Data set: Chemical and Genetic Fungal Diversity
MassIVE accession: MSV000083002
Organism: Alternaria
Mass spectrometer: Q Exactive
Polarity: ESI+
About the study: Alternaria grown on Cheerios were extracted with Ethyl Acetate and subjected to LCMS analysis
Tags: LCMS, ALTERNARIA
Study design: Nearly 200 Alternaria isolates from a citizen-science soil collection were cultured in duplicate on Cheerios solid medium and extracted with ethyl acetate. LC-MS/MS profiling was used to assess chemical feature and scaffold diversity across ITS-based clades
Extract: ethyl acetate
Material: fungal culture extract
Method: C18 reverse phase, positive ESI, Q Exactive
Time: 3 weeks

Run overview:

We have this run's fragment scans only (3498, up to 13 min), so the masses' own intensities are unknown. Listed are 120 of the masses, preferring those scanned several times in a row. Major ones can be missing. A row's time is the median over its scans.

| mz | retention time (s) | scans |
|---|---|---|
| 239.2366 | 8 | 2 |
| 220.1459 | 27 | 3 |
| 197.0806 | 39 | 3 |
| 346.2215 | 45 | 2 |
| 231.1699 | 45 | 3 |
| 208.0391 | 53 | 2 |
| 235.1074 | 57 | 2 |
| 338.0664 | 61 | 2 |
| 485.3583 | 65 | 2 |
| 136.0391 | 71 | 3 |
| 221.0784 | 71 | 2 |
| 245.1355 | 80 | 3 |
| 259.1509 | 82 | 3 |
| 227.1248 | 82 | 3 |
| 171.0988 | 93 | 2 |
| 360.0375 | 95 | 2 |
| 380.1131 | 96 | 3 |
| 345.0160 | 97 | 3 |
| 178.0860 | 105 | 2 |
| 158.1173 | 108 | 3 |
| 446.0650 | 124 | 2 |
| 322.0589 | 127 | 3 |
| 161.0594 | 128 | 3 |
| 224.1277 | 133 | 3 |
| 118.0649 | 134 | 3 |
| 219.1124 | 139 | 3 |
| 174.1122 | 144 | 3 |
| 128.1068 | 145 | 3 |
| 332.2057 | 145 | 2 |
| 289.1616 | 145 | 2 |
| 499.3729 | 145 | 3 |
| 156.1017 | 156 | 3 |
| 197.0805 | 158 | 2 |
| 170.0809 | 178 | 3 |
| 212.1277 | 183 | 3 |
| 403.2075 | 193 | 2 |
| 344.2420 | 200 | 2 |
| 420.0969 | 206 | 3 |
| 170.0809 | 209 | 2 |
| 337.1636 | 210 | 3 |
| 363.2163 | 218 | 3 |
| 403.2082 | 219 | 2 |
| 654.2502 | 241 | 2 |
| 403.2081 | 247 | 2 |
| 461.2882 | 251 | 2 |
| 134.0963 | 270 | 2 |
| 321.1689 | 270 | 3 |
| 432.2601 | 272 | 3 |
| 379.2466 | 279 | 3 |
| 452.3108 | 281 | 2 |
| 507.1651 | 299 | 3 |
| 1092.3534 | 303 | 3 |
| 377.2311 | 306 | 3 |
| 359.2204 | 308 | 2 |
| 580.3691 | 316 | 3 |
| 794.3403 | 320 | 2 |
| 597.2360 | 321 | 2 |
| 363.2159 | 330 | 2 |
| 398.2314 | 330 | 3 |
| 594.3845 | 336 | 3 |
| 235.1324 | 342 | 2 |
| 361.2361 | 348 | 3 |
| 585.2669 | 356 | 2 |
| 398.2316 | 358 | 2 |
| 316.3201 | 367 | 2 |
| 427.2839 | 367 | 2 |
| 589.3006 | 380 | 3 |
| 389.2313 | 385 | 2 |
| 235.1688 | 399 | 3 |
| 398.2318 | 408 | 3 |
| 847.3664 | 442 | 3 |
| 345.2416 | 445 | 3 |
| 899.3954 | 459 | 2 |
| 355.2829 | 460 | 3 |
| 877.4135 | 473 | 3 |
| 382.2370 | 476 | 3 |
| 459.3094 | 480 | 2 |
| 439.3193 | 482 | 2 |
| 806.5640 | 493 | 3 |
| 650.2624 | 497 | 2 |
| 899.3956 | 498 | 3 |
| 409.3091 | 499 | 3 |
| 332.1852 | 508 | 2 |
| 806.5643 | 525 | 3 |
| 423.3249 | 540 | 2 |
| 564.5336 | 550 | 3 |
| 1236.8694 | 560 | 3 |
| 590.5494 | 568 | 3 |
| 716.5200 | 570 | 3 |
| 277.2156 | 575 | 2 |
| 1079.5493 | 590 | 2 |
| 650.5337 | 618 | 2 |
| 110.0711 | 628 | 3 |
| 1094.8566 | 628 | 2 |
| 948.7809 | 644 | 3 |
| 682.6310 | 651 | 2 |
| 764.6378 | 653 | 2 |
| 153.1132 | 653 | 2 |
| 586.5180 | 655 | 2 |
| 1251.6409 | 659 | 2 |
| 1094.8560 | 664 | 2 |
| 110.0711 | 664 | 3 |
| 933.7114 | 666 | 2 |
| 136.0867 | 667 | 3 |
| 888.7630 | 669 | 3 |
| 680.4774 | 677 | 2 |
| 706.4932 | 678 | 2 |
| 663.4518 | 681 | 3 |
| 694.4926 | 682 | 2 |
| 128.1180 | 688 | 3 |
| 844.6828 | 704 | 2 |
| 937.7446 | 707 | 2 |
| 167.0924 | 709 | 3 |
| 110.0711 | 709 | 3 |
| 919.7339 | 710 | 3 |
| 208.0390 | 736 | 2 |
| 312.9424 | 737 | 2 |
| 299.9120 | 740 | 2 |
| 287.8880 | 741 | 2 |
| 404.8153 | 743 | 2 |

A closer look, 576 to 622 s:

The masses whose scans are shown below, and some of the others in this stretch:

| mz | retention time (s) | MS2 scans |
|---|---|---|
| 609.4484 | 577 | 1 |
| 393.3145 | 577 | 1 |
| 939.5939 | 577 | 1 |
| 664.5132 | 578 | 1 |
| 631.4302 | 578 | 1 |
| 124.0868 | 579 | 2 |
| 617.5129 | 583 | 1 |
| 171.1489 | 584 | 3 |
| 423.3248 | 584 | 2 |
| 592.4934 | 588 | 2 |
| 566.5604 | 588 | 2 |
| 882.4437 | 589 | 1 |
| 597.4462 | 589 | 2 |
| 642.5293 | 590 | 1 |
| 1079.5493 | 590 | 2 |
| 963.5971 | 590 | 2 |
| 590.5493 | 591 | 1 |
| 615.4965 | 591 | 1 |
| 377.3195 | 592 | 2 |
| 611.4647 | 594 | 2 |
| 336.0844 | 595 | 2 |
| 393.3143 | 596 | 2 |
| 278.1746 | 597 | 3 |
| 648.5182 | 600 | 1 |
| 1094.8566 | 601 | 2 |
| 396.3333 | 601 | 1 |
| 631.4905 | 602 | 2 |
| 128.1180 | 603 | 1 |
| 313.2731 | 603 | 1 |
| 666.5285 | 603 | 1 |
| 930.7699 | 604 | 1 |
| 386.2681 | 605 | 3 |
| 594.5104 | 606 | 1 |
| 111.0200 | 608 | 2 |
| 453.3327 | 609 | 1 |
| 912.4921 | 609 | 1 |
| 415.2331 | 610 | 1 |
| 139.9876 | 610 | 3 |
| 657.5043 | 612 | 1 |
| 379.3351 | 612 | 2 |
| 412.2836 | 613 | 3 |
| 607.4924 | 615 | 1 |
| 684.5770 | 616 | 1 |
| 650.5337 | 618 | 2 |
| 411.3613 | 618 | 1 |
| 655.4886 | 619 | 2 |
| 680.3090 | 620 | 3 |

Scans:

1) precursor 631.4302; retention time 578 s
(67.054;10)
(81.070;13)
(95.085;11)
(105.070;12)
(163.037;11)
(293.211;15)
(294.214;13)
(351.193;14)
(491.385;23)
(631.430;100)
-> Ion formula probably C39H60NaO5+. (p = 0.59)

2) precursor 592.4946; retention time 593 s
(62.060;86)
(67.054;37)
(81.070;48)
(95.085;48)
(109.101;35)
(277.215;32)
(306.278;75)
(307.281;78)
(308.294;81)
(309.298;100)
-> Ion formula probably C36H66NO5+. This scan alone may not settle the call. (p = 0.71)

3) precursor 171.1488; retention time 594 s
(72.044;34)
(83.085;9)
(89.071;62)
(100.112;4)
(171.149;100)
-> Ion C9H19N2O+, likely [M+H]+ of C9H18N2O; structure open. (p = 0.90).
Structure candidates for C9H18N2O [M+H]+, most likely first: 3-Cyclohexyl-1,1-dimethylurea, CN(C)C(=O)NC1CCCCC1 28% | other 72%

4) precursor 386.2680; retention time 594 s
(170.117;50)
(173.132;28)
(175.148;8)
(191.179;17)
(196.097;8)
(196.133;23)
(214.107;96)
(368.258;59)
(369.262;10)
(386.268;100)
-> Ion C24H36NO3+, likely [M+H]+ of C24H35NO3; structure open. (p = 0.92)

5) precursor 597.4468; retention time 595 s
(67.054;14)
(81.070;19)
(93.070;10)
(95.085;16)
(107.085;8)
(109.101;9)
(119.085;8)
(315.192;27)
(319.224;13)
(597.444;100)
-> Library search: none. Formula: undetermined. Small ions: 109.101 C8H13+, 95.085 C7H11+, 93.070 C7H9+, 81.070 C6H9+, 67.054 C5H7+.

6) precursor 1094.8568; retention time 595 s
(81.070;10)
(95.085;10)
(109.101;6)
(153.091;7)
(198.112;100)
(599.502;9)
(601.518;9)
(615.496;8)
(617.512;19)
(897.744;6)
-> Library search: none. Formula: undetermined. Small ions: 109.101 C8H13+, 95.085 C7H11+, 81.070 C6H9+.

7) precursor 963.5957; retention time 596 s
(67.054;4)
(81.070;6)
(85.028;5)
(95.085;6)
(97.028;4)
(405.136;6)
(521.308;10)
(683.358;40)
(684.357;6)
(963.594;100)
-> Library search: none. Formula: undetermined. Small ions: 97.028 C5H5O2+, 95.085 C7H11+, 85.028 C4H5O2+, 81.070 C6H9+, 67.054 C5H7+.

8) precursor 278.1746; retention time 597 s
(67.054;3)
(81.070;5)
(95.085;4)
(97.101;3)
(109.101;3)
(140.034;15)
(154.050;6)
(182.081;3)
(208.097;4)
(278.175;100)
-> Ion C16H24NO3+, likely [M+H]+ of C16H23NO3; structure open. (p = 0.90).
Structure candidates for C16H23NO3 [M+H]+, most likely first: Cordypyridone B, C=CC1(C)CC(C)CC(C)C1c1c(O)ccn(O)c1=O 33% | CC1CC(C)C2c3c(ccn(O)c3=O)OC(C)C2(C)C1 16% | C=CCC1CC(C)CC(C)C1c1c(O)ccn(O)c1=O 12% | Hypocrellutin A, CC1CC(C)C2c3c(ccn(O)c3=O)OC(C)(C1)C2C 10% | other 29%

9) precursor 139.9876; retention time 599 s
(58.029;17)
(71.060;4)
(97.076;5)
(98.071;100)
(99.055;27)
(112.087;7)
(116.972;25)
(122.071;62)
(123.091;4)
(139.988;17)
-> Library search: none. Formula: undetermined.

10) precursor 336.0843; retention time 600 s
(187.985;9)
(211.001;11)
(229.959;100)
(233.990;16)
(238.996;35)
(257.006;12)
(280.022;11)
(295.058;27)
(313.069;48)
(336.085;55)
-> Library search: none. Formula: undetermined. Mass differences fit C4H8 to 280.022.

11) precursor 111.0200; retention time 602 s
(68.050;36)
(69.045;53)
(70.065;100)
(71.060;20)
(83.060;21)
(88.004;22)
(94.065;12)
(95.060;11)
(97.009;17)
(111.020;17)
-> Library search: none. Formula: undetermined.

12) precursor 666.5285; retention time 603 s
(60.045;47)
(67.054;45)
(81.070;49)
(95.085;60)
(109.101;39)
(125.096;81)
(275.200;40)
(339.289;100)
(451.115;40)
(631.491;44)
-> Composition C39H72NO7+; not identified further. (p = 0.97)

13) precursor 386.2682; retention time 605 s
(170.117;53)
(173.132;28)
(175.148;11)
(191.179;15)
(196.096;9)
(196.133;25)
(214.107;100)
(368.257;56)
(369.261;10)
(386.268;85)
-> Ion C24H36NO3+, likely [M+H]+ of C24H35NO3; structure open. (p = 0.92)

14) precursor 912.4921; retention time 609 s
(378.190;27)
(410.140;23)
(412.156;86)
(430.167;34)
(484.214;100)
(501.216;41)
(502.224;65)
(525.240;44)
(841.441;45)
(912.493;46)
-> Ion formula probably C46H74NO17+. This ion alone may not settle the call. (p = 0.58)

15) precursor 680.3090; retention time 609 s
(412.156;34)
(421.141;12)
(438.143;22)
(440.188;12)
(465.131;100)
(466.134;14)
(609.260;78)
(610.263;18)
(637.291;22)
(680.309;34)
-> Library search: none. Formula: undetermined.

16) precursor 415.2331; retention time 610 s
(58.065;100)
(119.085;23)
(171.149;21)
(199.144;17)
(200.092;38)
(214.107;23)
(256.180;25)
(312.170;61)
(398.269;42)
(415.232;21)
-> [M+H]+ of C22H30N4O4; probably Tentoxin, CC(C)CC1NC(=O)C(C)N(C)C(=O)CNC(=O)C(=Cc2ccccc2)N(C)C1=O or a near isomer. (p = 0.71) Class: Carboxylic acids and derivatives.

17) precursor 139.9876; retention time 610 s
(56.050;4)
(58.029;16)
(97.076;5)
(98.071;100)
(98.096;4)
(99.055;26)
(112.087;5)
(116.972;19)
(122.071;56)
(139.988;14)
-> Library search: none. Formula: undetermined.

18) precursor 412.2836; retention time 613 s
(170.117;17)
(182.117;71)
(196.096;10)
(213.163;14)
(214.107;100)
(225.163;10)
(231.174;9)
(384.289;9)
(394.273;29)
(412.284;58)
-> Composition C26H38NO3+; not identified further. (p = 0.99) Class: Prenol lipids.

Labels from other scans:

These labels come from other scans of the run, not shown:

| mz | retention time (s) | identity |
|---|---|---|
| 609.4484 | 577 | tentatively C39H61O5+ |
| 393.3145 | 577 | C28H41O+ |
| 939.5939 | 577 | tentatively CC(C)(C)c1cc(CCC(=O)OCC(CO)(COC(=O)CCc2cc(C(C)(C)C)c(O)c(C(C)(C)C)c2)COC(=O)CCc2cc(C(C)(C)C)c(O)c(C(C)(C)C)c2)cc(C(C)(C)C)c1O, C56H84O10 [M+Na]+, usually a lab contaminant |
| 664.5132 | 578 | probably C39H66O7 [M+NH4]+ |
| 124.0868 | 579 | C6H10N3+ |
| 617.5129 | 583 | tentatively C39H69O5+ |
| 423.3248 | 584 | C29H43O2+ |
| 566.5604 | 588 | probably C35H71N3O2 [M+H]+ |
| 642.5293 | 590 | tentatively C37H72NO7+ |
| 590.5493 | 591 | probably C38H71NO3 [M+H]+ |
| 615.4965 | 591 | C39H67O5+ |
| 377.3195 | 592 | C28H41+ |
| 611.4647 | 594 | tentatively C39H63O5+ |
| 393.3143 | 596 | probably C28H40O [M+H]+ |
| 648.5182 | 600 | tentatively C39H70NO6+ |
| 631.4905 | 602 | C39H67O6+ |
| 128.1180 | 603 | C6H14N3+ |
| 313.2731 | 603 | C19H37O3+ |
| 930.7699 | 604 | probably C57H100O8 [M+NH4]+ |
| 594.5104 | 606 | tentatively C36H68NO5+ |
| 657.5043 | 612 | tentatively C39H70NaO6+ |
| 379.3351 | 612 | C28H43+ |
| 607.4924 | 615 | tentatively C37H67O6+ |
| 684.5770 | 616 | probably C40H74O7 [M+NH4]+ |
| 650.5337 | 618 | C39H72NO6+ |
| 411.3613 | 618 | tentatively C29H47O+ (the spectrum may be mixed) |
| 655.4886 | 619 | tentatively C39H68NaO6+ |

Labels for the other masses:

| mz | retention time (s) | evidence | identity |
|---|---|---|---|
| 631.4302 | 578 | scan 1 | tentatively C39H60NaO5+ |
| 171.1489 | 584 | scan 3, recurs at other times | probably C9H18N2O [M+H]+ (perhaps background, or a peak's tail) |
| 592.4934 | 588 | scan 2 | tentatively C36H66NO5+ |
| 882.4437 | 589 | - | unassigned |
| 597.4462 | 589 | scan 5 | unassigned |
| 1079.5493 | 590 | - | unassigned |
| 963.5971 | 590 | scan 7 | unassigned |
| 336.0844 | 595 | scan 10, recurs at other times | unassigned (perhaps background, or a peak's tail) |
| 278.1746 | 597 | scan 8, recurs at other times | probably C16H23NO3 [M+H]+ (perhaps background, or a peak's tail) |
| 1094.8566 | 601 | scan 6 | unassigned |
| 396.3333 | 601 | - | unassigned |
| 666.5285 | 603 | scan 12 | C39H72NO7+ |
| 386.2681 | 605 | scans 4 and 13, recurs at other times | probably C24H35NO3 [M+H]+ (perhaps background, or a peak's tail) |
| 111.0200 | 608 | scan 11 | unassigned |
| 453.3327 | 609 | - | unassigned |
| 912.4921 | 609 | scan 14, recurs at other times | tentatively C46H74NO17+ (perhaps background, or a peak's tail) |
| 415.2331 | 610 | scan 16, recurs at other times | likely Tentoxin or an isomer, C22H30N4O4 [M+H]+ (perhaps background, or a peak's tail) |
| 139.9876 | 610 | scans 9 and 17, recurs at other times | unassigned (perhaps background, or a peak's tail) |
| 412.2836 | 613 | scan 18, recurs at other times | C26H38NO3+ (perhaps background, or a peak's tail) |
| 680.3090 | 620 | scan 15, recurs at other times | unassigned (perhaps background, or a peak's tail) |